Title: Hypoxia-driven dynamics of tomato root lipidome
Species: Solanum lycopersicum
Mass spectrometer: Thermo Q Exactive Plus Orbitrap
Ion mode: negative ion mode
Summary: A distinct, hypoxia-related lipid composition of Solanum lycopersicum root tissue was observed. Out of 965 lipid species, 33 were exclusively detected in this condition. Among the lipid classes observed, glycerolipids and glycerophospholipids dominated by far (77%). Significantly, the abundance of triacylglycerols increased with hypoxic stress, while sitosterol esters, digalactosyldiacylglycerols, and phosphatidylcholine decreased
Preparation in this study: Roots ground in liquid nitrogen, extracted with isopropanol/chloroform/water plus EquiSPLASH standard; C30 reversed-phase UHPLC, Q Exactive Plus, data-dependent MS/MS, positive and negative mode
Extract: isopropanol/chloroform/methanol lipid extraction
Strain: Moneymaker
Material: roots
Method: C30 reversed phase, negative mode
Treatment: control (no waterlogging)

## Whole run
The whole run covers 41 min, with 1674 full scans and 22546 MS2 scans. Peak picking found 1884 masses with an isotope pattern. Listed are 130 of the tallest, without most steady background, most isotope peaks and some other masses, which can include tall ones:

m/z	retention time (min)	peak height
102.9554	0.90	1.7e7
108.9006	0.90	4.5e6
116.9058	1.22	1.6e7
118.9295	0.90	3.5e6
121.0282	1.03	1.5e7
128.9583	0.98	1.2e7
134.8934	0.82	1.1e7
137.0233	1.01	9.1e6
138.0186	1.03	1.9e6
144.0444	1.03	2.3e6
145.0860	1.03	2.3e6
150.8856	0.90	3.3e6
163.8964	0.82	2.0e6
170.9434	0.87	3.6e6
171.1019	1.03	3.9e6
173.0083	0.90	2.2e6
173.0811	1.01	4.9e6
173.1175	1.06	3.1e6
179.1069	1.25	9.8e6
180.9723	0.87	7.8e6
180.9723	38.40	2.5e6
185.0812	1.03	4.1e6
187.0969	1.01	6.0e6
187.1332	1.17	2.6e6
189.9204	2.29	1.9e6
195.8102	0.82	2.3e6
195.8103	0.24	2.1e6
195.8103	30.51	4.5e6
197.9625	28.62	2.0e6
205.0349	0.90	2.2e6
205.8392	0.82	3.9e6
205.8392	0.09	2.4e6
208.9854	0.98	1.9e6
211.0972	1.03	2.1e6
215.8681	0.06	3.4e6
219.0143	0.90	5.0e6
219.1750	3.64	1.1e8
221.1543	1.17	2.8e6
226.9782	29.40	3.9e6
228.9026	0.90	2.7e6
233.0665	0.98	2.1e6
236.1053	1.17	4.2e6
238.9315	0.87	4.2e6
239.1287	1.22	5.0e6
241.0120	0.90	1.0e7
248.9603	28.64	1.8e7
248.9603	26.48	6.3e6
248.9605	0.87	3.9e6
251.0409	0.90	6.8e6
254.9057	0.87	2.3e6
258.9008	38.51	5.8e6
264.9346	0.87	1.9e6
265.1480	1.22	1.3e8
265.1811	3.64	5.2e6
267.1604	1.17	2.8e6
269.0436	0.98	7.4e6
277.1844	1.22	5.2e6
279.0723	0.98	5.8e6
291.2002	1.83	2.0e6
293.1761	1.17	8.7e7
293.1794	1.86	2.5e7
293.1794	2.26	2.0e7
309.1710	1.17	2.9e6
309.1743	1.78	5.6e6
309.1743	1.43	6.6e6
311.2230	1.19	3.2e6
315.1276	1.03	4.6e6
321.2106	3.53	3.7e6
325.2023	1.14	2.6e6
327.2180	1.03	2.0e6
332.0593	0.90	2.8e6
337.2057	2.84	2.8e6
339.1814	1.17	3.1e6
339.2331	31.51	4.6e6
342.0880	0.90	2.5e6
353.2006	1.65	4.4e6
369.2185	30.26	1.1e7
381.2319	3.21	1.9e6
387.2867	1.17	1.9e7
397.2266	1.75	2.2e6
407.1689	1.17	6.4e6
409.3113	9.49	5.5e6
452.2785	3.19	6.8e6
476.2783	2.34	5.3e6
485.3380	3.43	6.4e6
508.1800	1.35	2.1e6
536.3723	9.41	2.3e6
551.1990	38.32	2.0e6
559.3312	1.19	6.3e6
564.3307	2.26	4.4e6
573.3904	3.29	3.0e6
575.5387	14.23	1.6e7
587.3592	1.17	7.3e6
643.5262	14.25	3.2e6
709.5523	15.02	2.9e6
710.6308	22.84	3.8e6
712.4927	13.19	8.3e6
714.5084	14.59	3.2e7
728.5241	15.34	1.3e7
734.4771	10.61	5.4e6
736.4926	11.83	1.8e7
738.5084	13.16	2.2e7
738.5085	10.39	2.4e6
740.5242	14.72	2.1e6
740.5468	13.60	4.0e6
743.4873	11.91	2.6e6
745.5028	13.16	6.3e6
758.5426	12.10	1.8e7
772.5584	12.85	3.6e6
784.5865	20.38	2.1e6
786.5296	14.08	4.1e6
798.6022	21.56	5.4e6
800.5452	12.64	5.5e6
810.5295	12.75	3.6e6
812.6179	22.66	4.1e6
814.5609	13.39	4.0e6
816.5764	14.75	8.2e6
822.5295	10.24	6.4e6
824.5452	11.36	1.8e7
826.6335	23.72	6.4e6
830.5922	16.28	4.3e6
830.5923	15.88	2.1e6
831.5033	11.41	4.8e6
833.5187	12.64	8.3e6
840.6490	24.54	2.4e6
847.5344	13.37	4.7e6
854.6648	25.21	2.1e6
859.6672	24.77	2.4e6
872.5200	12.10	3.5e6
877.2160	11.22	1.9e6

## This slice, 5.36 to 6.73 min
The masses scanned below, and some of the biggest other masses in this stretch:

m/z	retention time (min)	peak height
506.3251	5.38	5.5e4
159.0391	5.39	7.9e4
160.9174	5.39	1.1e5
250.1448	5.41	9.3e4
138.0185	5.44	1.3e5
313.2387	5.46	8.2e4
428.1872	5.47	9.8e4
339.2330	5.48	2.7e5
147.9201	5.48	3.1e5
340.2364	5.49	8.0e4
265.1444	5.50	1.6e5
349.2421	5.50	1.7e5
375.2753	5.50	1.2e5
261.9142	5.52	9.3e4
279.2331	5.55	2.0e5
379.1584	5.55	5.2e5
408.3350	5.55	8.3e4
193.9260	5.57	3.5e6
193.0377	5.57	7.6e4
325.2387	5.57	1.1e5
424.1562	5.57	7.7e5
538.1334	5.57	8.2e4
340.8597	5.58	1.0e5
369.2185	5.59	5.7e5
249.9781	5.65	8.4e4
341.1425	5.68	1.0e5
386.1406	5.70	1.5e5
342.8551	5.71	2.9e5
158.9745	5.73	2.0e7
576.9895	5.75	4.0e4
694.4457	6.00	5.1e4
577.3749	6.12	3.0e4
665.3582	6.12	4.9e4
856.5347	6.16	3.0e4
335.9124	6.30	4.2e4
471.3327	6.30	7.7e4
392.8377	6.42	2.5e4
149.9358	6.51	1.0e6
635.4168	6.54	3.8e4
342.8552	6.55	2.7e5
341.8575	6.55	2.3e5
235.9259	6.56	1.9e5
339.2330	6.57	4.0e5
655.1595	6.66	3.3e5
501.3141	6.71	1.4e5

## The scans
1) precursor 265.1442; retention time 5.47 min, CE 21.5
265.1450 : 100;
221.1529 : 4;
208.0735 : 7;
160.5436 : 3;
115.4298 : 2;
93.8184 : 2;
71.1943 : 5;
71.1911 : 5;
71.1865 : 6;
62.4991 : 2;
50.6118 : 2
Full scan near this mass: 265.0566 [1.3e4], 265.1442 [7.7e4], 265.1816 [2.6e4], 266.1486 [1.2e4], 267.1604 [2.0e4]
Ion formula probably C15H21O4-.

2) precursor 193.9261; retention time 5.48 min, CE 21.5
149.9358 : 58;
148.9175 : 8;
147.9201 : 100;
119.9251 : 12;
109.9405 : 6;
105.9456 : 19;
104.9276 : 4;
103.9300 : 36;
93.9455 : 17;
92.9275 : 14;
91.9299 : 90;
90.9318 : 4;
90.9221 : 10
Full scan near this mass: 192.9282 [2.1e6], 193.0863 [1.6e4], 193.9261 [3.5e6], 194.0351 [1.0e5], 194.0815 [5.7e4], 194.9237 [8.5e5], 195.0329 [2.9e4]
Reads as inorganic or metal-containing ion. Confidence 0.80.

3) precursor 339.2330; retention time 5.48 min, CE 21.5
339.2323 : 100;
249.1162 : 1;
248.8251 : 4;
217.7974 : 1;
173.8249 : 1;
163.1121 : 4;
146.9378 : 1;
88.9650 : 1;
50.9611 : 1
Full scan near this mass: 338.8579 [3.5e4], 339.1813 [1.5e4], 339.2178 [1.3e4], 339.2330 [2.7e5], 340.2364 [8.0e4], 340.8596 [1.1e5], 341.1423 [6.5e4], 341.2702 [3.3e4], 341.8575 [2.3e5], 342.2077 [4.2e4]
[M-H]- of C23H32O2; probably 2,2`-Methylenebis(6-tert-butyl-p-cresol), Cc1cc(Cc2cc(C)cc(C(C)(C)C)c2O)c(O)c(C(C)(C)C)c1 or a near isomer.

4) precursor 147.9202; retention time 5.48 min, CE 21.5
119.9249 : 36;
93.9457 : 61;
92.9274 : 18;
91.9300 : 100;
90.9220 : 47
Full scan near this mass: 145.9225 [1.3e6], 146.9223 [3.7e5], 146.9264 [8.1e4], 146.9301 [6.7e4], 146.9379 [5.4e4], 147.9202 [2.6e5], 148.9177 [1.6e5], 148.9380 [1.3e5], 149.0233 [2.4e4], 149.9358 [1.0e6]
Reads as inorganic or metal-containing ion. Confidence 0.80.

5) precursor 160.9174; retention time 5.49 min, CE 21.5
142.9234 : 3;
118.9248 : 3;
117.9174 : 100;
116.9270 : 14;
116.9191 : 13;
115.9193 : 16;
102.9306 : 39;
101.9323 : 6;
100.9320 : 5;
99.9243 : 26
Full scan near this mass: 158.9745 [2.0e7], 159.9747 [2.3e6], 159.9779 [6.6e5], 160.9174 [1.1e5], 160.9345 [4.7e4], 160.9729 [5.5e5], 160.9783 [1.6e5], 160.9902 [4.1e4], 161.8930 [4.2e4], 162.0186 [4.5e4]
Reads as inorganic or metal-containing ion. Confidence 0.80. The spectrum may be mixed.

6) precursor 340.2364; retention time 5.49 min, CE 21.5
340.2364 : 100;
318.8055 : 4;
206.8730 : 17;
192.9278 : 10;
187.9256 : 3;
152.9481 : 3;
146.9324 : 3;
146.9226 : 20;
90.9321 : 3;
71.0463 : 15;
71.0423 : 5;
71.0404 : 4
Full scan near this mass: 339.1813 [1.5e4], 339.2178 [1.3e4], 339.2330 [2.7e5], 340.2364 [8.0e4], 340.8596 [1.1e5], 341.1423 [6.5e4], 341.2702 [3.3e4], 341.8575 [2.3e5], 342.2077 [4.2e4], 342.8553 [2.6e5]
Composition C23H31O2-; not identified further. What was isolated is the M+1 isotope of that ion. The spectrum may be mixed.

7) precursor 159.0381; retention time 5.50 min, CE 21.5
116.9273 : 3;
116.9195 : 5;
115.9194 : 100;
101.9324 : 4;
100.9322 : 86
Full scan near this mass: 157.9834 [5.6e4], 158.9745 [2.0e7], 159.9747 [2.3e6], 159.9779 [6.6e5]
Reads as inorganic or metal-containing ion. Confidence 0.80. The spectrum may be mixed.

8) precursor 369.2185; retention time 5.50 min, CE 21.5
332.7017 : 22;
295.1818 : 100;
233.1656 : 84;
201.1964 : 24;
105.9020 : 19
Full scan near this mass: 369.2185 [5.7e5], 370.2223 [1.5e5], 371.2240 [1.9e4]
Ion formula probably C22H29N2O3-. Confidence 0.85.
Peak formulas, by exact mass:
- 233.1656 = C14H21N2O-
- 295.1818 = C19H23N2O- (C3H6O2 lost)

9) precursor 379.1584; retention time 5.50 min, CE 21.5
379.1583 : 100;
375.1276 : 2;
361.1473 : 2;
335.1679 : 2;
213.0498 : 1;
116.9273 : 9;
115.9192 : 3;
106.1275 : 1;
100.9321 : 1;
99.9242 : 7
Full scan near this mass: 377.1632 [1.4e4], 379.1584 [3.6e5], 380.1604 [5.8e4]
Neutral losses: H2O to 361.1473, CO2 to 335.1679.

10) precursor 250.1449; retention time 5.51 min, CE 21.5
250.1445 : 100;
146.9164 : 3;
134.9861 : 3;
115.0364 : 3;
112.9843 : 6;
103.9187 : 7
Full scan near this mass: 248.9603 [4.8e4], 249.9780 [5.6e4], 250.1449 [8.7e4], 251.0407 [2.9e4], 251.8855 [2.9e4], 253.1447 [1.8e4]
Reads as inorganic or metal-containing ion. This scan alone may not settle the call. Confidence 0.78.

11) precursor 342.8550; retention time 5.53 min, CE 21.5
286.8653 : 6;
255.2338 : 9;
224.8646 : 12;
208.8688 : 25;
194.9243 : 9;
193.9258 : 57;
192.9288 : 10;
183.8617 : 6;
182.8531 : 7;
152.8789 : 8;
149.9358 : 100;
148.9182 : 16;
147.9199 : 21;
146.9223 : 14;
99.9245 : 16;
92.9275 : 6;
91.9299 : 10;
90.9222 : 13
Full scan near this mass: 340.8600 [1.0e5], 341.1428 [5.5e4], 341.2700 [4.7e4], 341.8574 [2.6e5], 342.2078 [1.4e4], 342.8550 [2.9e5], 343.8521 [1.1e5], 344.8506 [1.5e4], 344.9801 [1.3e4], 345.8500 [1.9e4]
Reads as inorganic or metal-containing ion. Confidence 0.80.

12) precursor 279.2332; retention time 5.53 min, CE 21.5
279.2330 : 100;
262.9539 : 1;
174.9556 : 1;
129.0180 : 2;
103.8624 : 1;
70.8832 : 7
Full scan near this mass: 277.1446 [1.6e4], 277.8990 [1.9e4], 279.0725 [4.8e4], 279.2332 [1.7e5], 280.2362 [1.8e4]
Ion formula probably C18H31O2-.

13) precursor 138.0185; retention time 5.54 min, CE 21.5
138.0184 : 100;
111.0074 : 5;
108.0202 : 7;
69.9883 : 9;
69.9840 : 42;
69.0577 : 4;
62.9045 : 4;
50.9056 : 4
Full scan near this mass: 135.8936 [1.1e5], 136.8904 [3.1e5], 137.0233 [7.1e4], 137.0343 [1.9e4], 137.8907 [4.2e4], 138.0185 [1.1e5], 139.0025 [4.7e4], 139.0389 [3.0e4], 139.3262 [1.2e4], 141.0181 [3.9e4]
Reads as inorganic or metal-containing ion. This scan alone may not settle the call. Confidence 0.78.

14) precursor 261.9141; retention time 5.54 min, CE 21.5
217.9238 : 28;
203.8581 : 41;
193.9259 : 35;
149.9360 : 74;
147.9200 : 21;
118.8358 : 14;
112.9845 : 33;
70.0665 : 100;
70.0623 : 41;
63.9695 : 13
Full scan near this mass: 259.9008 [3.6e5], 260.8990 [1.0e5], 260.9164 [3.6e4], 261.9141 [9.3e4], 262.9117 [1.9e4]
Reads as inorganic or metal-containing ion. This scan alone may not settle the call. Confidence 0.78.

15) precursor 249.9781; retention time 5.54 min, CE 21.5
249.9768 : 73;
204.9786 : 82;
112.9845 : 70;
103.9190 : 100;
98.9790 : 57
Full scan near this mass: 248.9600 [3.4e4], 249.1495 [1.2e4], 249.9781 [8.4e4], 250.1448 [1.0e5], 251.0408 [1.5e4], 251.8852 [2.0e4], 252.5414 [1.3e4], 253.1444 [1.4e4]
Reads as inorganic or metal-containing ion. Confidence 0.65. The spectrum may be mixed.

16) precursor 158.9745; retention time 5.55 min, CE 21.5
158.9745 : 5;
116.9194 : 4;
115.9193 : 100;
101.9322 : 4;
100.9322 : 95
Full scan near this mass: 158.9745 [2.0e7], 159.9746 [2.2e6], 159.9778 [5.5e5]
Reads as inorganic or metal-containing ion. Confidence 0.80.

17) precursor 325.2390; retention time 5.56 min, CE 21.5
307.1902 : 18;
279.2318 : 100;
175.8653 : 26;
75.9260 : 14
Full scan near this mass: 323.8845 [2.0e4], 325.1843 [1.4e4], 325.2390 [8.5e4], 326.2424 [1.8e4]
Composition C19H33O4-; not identified further.

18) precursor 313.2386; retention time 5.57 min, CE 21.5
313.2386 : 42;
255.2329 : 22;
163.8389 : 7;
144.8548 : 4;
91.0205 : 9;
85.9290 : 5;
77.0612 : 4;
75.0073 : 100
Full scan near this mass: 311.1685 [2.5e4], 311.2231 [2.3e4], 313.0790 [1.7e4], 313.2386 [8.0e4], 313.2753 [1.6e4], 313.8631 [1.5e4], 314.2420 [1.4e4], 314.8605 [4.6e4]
Likely formula C18H34O4 ([M-H]-, ion C18H33O4-).

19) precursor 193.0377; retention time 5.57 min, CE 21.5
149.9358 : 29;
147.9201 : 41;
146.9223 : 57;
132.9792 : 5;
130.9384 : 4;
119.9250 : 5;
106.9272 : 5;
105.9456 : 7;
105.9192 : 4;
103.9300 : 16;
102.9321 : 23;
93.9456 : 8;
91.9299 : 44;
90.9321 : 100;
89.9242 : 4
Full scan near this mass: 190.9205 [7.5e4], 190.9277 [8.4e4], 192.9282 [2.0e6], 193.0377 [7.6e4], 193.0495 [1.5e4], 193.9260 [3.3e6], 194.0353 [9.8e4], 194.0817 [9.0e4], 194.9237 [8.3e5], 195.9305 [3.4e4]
Reads as inorganic or metal-containing ion. Confidence 0.80. The spectrum may be mixed.

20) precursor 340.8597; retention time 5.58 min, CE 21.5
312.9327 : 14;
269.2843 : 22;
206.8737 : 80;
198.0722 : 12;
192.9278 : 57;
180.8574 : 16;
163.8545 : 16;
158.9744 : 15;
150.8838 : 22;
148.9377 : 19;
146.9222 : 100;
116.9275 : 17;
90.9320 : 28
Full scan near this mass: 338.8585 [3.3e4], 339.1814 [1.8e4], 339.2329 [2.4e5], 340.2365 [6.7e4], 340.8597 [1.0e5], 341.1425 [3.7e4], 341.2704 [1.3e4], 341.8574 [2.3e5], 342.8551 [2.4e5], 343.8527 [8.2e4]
Reads as inorganic or metal-containing ion. Confidence 0.80. The spectrum may be mixed.

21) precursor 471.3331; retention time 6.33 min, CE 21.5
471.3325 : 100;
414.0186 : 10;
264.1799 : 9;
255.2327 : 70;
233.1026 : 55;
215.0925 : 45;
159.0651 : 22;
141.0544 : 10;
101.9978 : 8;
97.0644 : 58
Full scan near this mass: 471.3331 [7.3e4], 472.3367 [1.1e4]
Composition C26H47O7-; not identified further. Confidence 0.99. Likely class: Glycerolipids.
Peak formulas, by exact mass:
- 215.0925 = C10H15O5-
- 233.1026 = C10H17O6-
- 255.2327 = C16H31O2-
- 471.3325 = C26H47O7- precursor

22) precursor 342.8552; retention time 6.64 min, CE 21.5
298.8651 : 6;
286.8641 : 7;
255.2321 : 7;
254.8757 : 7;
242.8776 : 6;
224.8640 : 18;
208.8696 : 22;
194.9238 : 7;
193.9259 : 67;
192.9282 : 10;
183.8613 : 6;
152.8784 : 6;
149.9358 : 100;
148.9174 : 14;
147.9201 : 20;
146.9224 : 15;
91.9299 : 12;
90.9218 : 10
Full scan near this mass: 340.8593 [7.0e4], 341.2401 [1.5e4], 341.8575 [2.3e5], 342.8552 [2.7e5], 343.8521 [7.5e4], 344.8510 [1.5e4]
Reads as inorganic or metal-containing ion. Confidence 0.80.

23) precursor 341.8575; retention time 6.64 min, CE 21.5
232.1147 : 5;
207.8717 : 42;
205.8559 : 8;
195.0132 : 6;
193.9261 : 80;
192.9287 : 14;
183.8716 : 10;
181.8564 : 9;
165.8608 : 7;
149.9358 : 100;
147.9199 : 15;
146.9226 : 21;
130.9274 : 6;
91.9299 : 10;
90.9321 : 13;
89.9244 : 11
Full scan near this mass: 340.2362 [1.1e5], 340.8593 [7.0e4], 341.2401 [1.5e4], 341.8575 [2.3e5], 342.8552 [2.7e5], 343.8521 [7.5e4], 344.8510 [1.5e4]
Reads as inorganic or metal-containing ion. Confidence 0.80.

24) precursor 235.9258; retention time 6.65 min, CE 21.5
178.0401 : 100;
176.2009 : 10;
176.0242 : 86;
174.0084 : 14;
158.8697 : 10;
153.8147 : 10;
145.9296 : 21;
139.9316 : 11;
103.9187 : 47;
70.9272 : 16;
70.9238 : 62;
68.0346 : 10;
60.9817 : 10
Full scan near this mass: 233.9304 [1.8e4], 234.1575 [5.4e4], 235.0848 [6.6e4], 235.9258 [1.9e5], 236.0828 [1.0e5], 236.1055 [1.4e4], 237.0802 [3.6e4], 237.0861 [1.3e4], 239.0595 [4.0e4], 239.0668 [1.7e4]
Reads as inorganic or metal-containing ion. This scan alone may not settle the call. Confidence 0.78.

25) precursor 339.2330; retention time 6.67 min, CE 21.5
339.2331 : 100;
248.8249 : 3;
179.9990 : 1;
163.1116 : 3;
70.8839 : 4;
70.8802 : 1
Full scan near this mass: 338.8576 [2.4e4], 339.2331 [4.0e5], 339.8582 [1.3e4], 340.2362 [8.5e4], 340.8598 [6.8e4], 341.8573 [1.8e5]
Composition C23H31O2-; not identified further. This scan alone may not settle the call.

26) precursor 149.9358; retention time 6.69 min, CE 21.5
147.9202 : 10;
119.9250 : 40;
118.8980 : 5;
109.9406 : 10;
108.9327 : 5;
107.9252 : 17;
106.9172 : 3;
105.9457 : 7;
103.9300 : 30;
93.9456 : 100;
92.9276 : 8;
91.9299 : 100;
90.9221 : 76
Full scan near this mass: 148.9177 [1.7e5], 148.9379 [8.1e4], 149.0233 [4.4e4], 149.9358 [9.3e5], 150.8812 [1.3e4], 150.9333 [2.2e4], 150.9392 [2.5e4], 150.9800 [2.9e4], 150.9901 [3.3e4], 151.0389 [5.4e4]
Reads as inorganic or metal-containing ion. Confidence 0.80.

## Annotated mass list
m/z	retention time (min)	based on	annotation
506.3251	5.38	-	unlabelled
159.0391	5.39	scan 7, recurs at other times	probably an inorganic or metal-containing ion (perhaps background, or a peak's tail)
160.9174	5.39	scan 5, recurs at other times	probably an inorganic or metal-containing ion (perhaps background, or a peak's tail)
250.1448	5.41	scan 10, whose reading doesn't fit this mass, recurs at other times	unlabelled (perhaps background, or a peak's tail)
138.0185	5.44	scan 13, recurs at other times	probably an inorganic or metal-containing ion (perhaps background, or a peak's tail)
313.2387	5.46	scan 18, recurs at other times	probably C18H34O4 [M-H]- (perhaps background, or a peak's tail)
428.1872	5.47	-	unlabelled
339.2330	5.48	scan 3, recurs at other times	likely 2,2`-Methylenebis(6-tert-butyl-p-cresol) or an isomer, C23H32O2 [M-H]-, usually a lab contaminant (perhaps background, or a peak's tail)
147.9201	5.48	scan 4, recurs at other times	probably an inorganic or metal-containing ion (perhaps background, or a peak's tail)
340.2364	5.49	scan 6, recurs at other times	perhaps an isotope peak of C23H31O2- (perhaps background, or a peak's tail)
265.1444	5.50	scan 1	tentatively C15H21O4-
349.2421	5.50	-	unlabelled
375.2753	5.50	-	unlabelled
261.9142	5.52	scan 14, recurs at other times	probably an inorganic or metal-containing ion (perhaps background, or a peak's tail)
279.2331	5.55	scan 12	tentatively C18H31O2-
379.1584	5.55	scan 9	unlabelled
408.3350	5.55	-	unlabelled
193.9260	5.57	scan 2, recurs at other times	probably an inorganic or metal-containing ion (perhaps background, or a peak's tail)
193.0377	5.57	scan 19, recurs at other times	probably an inorganic or metal-containing ion (perhaps background, or a peak's tail)
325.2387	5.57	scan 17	probably C19H33O4-
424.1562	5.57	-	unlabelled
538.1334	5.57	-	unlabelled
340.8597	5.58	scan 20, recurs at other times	probably an inorganic or metal-containing ion (perhaps background, or a peak's tail)
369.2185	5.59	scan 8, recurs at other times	tentatively C22H29N2O3- (perhaps background, or a peak's tail)
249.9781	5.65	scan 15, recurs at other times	probably an inorganic or metal-containing ion (perhaps background, or a peak's tail)
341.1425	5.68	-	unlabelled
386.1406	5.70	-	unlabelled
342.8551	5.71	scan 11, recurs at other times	probably an inorganic or metal-containing ion (perhaps background, or a peak's tail)
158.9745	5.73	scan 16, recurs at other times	probably an inorganic or metal-containing ion (perhaps background, or a peak's tail)
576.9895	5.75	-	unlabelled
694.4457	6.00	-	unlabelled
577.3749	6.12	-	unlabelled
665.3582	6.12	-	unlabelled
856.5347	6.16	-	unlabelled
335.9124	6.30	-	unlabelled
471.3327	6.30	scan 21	C26H47O7-
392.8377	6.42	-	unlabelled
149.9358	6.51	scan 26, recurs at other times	probably an inorganic or metal-containing ion (perhaps background, or a peak's tail)
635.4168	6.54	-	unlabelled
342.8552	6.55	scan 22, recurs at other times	probably an inorganic or metal-containing ion (perhaps background, or a peak's tail)
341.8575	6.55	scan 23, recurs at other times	probably an inorganic or metal-containing ion (perhaps background, or a peak's tail)
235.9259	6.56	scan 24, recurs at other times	probably an inorganic or metal-containing ion (perhaps background, or a peak's tail)
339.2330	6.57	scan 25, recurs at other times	probably C23H31O2- (perhaps background, or a peak's tail)
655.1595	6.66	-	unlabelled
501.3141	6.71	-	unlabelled